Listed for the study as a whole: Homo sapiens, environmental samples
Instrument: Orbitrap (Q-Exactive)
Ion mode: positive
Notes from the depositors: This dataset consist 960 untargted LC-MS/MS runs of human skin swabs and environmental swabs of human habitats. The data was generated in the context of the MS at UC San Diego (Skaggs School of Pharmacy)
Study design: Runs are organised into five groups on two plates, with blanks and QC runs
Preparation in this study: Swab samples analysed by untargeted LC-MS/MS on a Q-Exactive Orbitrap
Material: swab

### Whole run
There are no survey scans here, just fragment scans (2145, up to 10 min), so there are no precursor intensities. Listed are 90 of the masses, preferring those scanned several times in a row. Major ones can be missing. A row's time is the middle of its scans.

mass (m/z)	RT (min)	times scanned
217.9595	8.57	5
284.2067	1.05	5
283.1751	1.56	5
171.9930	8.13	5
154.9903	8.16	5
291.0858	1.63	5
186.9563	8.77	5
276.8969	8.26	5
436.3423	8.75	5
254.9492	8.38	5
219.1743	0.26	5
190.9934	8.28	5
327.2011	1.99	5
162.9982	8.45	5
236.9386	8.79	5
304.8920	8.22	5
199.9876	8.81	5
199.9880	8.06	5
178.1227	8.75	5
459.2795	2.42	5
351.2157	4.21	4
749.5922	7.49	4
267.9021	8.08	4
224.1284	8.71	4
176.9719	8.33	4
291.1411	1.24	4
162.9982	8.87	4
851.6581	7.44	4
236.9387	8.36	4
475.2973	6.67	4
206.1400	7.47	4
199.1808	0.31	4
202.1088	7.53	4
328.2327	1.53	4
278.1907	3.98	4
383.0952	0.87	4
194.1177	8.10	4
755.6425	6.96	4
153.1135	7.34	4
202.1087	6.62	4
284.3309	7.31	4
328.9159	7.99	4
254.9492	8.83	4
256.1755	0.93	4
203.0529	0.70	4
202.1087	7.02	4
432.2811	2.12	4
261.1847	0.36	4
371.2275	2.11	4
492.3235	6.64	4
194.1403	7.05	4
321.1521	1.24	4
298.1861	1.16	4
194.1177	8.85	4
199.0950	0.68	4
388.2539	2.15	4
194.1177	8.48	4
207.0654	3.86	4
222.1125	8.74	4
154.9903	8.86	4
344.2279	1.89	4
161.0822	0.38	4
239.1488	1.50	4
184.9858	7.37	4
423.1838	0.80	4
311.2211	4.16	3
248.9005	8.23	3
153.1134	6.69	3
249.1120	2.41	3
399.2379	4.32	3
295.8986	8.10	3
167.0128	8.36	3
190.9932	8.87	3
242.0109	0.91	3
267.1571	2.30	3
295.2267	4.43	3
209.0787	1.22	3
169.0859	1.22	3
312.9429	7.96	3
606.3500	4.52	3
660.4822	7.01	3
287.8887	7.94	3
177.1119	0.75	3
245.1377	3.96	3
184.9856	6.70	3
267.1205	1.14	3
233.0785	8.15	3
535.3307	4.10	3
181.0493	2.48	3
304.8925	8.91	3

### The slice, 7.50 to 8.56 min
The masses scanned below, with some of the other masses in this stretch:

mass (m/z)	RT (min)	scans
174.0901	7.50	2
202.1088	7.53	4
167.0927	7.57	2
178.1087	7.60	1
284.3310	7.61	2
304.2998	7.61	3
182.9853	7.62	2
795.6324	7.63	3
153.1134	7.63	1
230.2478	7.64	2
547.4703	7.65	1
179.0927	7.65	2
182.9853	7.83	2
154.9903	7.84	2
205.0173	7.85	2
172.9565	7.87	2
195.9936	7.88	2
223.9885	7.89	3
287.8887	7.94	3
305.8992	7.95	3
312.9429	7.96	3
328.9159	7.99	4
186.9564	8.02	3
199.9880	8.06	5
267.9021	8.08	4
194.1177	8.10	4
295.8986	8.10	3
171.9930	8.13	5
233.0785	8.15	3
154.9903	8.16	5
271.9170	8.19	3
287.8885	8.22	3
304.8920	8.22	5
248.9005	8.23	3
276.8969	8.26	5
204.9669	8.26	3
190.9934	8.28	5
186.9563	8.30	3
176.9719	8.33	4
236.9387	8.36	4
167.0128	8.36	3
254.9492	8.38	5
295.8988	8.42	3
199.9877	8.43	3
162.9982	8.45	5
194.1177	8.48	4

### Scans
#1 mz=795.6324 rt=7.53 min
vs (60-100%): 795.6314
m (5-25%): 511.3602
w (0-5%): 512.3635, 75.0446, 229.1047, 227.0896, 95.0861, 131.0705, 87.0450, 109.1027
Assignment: C45H88NaO9+; most likely C45H88O9 as [M+Na]+. No structure assigned. Confidence 0.85. Likely class: Glycerolipids.
Chance of each structure for C45H88O9 [M+Na]+: 7% CCCCCCCCCCCCCCCCCC(=O)OCC(O)COCC(O)COCC(O)COC(=O)CCCCCCCCCCCCCCCCC; 3% CCCCCCCCC(C)CCCCCCCC(=O)OCC(O)COCC(O)COCC(O)COC(=O)CCCCCCCC(C)CCCCCCCC; 90% something else
Peak assignments: 795.6314: precursor; 511.3602: C27H52NaO7+; 229.1047: C9H18NaO5+; 227.0896: C9H16NaO5+; 131.0705: C6H11O3+; 95.0861: C7H11+; 87.0450: C4H7O2+; 75.0446: C3H7O2+

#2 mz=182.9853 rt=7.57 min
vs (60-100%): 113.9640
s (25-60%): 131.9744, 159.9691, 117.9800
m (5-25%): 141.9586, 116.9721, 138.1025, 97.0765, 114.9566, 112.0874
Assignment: Reads as inorganic or metal-containing ion. Confidence 0.80.

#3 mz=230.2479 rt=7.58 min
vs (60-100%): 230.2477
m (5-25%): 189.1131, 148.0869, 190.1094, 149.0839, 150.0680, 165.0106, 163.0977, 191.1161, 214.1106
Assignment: Tentative composition C14H32NO+. A better scan would help confirm this.

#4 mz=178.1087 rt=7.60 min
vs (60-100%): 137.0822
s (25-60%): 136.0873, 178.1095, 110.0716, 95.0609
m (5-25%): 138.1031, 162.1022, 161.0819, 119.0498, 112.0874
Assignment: Composition C8H12N5+; not identified further. Confidence 1.00.
Peak assignments: 178.1095: precursor; 161.0819: C8H9N4+ (loss of NH3); 138.1031: C7H12N3+ (loss of CN2); 137.0822: C6H9N4+ (loss of C2H3N); 136.0873: C7H10N3+ (loss of CH2N2); 112.0874: C5H10N3+ (loss of C3H2N2); 110.0716: C5H8N3+ (loss of C3H4N2); 95.0609: C5H7N2+ (loss of C3H5N3)

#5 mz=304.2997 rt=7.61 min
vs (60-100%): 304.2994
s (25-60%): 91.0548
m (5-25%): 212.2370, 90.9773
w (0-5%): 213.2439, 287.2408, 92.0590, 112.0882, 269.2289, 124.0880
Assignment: Composition C21H38N+; not identified further. A better scan would help confirm this. Confidence 0.98.
Peak assignments: 304.2994: precursor; 212.2370: C14H30N+ (loss of C7H8); 91.0548: C7H7+

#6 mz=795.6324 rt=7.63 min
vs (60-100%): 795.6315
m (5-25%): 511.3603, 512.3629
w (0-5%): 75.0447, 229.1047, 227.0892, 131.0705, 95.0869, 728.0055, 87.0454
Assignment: C45H88NaO9+; most likely C45H88O9 as [M+Na]+. No structure assigned. Confidence 0.86. Likely class: Glycerolipids.
Chance of each structure for C45H88O9 [M+Na]+: 8% CCCCCCCCCCCCCCCCCC(=O)OCC(O)COCC(O)COCC(O)COC(=O)CCCCCCCCCCCCCCCCC; 3% CCCCCCCCC(C)CCCCCCCC(=O)OCC(O)COCC(O)COCC(O)COC(=O)CCCCCCCC(C)CCCCCCCC; 89% something else
Peak assignments: 795.6315: precursor; 511.3603: C27H52NaO7+; 229.1047: C9H18NaO5+; 227.0892: C9H16NaO5+; 131.0705: C6H11O3+; 75.0447: C3H7O2+

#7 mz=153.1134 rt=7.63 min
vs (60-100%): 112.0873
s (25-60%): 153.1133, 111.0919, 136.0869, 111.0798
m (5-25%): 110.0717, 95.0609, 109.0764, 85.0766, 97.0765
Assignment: Composition C7H13N4+; not identified further. Confidence 1.00.
Peak assignments: 153.1133: precursor; 136.0869: C7H10N3+ (loss of NH3); 112.0873: C5H10N3+ (loss of C2H3N); 111.0919: C6H11N2+ (loss of CH2N2); 110.0717: C5H8N3+ (loss of C2H5N); 109.0764: C6H9N2+ (loss of CH4N2); 97.0765: C5H9N2+ (loss of C2H4N2); 95.0609: C5H7N2+ (loss of C2H6N2); 85.0766: C4H9N2+ (loss of C3H4N2)

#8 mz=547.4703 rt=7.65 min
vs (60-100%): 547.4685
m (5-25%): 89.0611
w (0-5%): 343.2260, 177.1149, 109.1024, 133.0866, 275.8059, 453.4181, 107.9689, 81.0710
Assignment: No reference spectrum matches. No confident formula. Fragments with one fitting formula: 81.0710 C6H9+.

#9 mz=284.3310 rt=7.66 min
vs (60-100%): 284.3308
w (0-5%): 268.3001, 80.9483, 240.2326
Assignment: Composition C19H42N+; not identified further.

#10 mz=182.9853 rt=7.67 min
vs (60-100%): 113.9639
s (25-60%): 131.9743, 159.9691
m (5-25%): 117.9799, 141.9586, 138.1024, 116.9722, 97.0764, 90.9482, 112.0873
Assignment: Reads as inorganic or metal-containing ion. Confidence 0.80.

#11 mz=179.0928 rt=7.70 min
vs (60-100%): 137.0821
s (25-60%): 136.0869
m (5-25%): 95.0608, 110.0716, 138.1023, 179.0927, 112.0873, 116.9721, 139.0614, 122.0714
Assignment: C8H11N4O+; most likely C8H10N4O as [M+H]+. No structure assigned. Confidence 0.83.
Peak assignments: 179.0927: precursor; 139.0614: C5H7N4O+ (loss of C3H4); 137.0821: C6H9N4+ (loss of C2H2O); 136.0869: C7H10N3+ (loss of HNCO); 122.0714: C6H8N3+ (loss of C2H3NO); 112.0873: C5H10N3+ (loss of C3HNO); 110.0716: C5H8N3+ (loss of C3H3NO); 95.0608: C5H7N2+ (loss of C3H4N2O)

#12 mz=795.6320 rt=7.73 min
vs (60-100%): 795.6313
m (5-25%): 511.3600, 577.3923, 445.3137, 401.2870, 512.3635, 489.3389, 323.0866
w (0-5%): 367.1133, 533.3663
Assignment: C45H88NaO9+; most likely C45H88O9 as [M+Na]+. No structure assigned. Confidence 0.79. Likely class: Glycerolipids. A better scan would help confirm this.
Peak assignments: 795.6313: precursor; 511.3600: C27H52NaO7+; 489.3389: C24H50NaO8+; 401.2870: C20H42NaO6+

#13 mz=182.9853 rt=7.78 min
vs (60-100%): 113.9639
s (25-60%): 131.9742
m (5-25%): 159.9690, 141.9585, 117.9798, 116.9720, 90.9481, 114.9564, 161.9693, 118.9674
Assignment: Reads as inorganic or metal-containing ion. Confidence 0.80.

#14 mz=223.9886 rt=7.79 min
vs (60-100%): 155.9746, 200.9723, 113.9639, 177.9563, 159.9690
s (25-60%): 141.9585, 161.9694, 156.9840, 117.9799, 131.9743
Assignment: Reads as inorganic or metal-containing ion. Confidence 0.80.

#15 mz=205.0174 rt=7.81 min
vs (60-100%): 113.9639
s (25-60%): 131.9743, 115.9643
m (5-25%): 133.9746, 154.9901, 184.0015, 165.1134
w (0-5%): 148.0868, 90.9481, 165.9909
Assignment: Reads as inorganic or metal-containing ion. Confidence 0.80.

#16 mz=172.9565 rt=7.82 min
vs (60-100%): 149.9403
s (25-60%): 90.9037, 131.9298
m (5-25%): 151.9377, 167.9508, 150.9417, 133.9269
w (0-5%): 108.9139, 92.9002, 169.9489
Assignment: Reads as inorganic or metal-containing ion. Confidence 0.80.

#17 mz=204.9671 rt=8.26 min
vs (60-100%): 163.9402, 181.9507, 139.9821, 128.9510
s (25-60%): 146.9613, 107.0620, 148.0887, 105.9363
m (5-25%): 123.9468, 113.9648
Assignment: Reads as inorganic or metal-containing ion. Confidence 0.80.

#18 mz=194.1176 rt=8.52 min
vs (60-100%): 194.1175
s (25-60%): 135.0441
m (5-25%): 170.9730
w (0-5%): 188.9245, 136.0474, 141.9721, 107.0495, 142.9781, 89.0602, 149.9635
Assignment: Composition C11H16NO2+; not identified further. Confidence 0.99.
Peak assignments: 194.1175: precursor; 135.0441: C8H7O2+ (loss of C3H9N); 107.0495: C7H7O+ (loss of C4H9NO)

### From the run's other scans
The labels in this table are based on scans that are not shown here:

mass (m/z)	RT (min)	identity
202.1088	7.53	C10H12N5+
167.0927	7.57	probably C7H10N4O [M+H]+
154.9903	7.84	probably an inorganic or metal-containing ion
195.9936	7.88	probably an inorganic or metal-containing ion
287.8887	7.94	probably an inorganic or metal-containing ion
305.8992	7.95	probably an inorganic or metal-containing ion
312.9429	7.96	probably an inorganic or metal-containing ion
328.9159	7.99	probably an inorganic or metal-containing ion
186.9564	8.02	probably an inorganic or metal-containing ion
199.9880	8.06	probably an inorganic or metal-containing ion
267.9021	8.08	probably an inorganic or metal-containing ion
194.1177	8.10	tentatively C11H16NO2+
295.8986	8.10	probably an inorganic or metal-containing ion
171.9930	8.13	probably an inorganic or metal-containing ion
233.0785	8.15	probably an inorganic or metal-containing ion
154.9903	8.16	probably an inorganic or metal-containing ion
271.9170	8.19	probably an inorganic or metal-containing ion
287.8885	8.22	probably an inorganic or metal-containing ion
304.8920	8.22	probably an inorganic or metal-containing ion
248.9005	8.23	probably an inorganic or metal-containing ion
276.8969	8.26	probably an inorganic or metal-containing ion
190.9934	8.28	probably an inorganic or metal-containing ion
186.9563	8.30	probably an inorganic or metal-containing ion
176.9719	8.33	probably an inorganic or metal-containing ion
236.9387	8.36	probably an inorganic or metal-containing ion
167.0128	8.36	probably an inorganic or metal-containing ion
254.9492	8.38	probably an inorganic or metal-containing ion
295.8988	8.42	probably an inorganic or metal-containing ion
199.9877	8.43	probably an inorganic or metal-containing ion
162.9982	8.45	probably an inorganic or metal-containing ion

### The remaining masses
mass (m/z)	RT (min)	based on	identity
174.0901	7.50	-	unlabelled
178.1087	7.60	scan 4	C8H12N5+
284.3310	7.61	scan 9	probably C19H42N+
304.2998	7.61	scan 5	probably C21H38N+
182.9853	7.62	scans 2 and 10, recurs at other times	probably an inorganic or metal-containing ion (perhaps background, or a peak's tail)
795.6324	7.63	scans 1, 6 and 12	probably C45H88O9 [M+Na]+
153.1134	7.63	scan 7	C7H13N4+
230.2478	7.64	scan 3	tentatively C14H32NO+
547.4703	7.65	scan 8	unlabelled
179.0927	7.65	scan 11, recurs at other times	probably C8H10N4O [M+H]+ (perhaps background, or a peak's tail)
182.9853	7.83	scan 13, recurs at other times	probably an inorganic or metal-containing ion (perhaps background, or a peak's tail)
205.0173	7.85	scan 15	probably an inorganic or metal-containing ion
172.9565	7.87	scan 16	probably an inorganic or metal-containing ion
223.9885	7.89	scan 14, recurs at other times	probably an inorganic or metal-containing ion (perhaps background, or a peak's tail)
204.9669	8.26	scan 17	probably an inorganic or metal-containing ion
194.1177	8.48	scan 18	C11H16NO2+